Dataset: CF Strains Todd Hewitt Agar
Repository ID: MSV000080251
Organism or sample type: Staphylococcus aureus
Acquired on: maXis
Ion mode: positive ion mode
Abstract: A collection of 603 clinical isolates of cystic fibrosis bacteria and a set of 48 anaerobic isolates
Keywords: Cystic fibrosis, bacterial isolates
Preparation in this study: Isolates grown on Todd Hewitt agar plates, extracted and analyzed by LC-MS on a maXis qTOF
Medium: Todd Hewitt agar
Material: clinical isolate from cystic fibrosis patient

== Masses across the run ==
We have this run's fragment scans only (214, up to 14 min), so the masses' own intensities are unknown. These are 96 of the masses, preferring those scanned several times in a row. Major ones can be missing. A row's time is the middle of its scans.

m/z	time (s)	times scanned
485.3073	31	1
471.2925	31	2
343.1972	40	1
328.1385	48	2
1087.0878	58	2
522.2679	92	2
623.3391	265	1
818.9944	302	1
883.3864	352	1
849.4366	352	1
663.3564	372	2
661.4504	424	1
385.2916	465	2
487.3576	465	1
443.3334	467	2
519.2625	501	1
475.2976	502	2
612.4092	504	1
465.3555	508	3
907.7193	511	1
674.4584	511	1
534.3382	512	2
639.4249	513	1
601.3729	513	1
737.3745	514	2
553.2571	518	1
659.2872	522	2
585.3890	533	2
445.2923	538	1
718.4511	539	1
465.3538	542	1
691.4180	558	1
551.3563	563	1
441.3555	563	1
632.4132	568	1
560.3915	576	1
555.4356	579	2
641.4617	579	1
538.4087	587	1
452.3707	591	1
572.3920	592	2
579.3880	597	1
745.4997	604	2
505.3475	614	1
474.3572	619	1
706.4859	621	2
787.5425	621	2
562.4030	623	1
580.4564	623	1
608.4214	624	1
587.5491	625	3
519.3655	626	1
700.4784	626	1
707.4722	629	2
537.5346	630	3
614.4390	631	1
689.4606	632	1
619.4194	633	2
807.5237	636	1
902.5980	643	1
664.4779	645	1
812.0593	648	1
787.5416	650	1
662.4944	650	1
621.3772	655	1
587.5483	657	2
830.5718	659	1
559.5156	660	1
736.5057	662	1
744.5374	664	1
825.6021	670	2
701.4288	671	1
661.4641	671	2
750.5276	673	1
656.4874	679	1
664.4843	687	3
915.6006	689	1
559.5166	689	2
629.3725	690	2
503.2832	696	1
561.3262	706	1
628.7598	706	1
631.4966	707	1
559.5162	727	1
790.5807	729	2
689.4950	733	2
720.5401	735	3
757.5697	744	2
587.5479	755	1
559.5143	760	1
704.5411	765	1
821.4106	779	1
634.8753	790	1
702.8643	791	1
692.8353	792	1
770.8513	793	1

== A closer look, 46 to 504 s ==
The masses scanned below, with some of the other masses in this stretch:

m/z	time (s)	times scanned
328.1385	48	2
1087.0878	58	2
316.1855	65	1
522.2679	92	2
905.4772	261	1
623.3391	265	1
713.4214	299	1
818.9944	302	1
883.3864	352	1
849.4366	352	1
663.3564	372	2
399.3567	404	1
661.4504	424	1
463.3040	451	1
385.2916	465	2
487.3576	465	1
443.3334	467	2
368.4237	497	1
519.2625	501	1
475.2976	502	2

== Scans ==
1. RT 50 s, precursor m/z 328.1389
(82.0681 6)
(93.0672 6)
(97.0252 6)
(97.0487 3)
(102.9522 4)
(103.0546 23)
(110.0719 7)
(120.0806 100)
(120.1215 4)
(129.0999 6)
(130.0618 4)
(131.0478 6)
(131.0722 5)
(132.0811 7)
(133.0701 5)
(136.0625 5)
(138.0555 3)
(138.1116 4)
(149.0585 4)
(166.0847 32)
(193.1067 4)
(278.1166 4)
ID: Tentative composition C15H22NO7+. Confidence 0.66.
Annotated peaks:
103.0546 = C8H7+
120.0806 = C8H10N+
131.0478 = C9H7O+
132.0811 = C9H10N+
149.0585 = C9H9O2+
166.0847 = C9H12NO2+

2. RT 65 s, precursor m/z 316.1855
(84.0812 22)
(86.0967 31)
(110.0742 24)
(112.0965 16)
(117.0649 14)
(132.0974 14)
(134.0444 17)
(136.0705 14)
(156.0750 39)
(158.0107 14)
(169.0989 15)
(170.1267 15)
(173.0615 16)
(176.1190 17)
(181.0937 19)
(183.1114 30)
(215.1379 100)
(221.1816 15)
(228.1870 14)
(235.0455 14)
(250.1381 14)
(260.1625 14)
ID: Losses from the precursor: C6H10O4 to 170.1267. Small ions: 117.0649 C4H9N2O2+, 86.0967 C5H12N+, 84.0812 C5H10N+. Commonly read as 86.0967 (leucine or isoleucine immonium), 84.0812 (lysine or pipecolate immonium), though other structures fit. Formula: undetermined. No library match.

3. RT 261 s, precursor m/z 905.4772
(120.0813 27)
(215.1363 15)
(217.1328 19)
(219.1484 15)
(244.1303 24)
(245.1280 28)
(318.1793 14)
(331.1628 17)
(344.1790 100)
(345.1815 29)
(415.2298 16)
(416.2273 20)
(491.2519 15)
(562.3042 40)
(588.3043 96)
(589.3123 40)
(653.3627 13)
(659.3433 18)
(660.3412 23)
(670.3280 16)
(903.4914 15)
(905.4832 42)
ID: Tentative composition C46H65N8O11+. Confidence 0.63.
Annotated peaks:
120.0813 = C8H10N+
217.1328 = C13H17N2O+
219.1484 = C13H19N2O+
245.1280 = C14H17N2O2+
318.1793 = C17H24N3O3+
905.4832 = C46H65N8O11+ (precursor)
Possible structures for C46H64N8O11 [M+H]+ (probability):
CC(NC(=O)C(NC(=O)C(N)Cc1ccccc1)C(C)C)C(=O)N1CCCC1C(=O)NC(Cc1ccccc1)C(=O)N1CCCC1C(=O)NC(CCC(=O)O)C(=O)NC(C(=O)O)C(C)C (0.20)
CC(NC(=O)C(N)C(C)C)C(=O)N1CCCC1C(=O)NC(Cc1ccccc1)C(=O)N1CCCC1C(=O)NC(CCC(=O)O)C(=O)NC(C(=O)NC(Cc1ccccc1)C(=O)O)C(C)C (0.08)
not listed (0.72)

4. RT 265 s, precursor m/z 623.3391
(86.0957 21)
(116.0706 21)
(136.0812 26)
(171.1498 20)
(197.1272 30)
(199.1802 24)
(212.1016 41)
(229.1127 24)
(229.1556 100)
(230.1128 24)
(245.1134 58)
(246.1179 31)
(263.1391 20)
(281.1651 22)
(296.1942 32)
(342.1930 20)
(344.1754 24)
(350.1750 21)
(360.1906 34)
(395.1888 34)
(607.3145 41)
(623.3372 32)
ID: Tentative composition C29H47N6O9+. The call may need more than this one scan. Confidence 0.61.
Annotated peaks:
86.0957 = C5H12N+
116.0706 = C5H10NO2+
171.1498 = C9H19N2O+
197.1272 = C10H17N2O2+
199.1802 = C11H23N2O+
212.1016 = C9H14N3O3+
229.1127 = C5H17N4O6+
229.1556 = C11H21N2O3+
230.1128 = C9H16N3O4+
246.1179 = C8H16N5O4+
263.1391 = C14H19N2O3+
281.1651 = C18H21N2O+
344.1754 = C10H26N5O8+
360.1906 = C19H26N3O4+
623.3372 = C29H47N6O9+ (precursor)

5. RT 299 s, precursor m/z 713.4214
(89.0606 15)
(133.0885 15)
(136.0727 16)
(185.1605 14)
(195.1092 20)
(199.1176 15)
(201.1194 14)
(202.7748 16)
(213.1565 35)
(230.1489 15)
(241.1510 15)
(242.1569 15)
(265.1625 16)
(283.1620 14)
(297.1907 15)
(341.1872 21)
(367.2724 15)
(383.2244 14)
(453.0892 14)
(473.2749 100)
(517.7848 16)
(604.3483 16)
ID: Small ions: 89.0606 C4H9O2+. Formula: undetermined. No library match.

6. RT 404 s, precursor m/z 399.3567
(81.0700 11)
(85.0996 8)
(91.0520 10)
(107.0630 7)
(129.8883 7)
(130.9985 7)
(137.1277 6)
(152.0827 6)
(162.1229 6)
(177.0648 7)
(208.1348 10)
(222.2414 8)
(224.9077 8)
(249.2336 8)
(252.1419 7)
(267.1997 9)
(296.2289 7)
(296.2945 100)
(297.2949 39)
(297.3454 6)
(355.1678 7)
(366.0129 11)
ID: Likely formula C23H46N2O3 ([M+H]+, ion C23H47N2O3+). Confidence 0.75.
Annotated peaks:
81.0700 = C6H9+
85.0996 = C6H13+
296.2945 = C19H38NO+
Possible structures for C23H46N2O3 [M+H]+ (probability):
pendecamaine, CCCCCCCCCCCCCCCC(=O)NCCC[N+](C)(C)CC(=O)[O-] (0.49)
not listed (0.51)

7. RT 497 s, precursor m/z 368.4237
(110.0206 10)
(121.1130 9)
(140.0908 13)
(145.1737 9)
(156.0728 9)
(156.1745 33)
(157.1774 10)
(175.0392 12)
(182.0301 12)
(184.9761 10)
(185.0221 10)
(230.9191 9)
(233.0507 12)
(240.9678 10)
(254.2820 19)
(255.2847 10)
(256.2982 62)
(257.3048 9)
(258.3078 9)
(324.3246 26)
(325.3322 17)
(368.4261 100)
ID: Tentative composition C25H54N+.

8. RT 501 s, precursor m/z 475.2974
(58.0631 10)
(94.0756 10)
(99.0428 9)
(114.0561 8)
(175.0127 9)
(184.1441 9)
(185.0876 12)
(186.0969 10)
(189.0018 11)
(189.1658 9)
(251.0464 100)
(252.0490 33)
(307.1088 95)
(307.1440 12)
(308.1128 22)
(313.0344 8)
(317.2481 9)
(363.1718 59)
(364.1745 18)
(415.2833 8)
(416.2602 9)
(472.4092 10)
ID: Tentative composition C28H44O4P+. Confidence 0.84.
Annotated peaks:
307.1088 = C16H20O4P+
307.1440 = C17H24O3P+
363.1718 = C20H28O4P+
Possible structures for C28H43O4P [M+H]+ (probability):
CC(C)(C)CC(C)(C)c1ccc(OP(=O)(O)Oc2ccc(C(C)(C)CC(C)(C)C)cc2)cc1 (0.20)
bis(2,4-ditert-butylphenyl) hydrogen phosphate, CC(C)(C)c1ccc(OP(=O)(O)Oc2ccc(C(C)(C)C)cc2C(C)(C)C)c(C(C)(C)C)c1 (0.10)
bis(4-tert-butylphenyl) 2-ethylhexyl phosphate, CCCCC(CC)COP(=O)(Oc1ccc(C(C)(C)C)cc1)Oc1ccc(C(C)(C)C)cc1 (0.07)
not listed (0.63)

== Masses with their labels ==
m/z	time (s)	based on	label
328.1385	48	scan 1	tentatively C15H22NO7+
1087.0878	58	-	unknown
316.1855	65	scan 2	unknown
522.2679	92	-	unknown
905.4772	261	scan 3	tentatively C46H65N8O11+
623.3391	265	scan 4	tentatively C29H47N6O9+
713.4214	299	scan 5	unknown
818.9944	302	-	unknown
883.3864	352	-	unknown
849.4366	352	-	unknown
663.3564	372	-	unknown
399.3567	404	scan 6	probably C23H46N2O3 [M+H]+
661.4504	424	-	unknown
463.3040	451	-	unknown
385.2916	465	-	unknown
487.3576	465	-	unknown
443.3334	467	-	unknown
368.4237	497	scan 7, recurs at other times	tentatively C25H54N+ (perhaps background, or a peak's tail)
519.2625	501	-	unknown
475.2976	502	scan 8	tentatively C28H44O4P+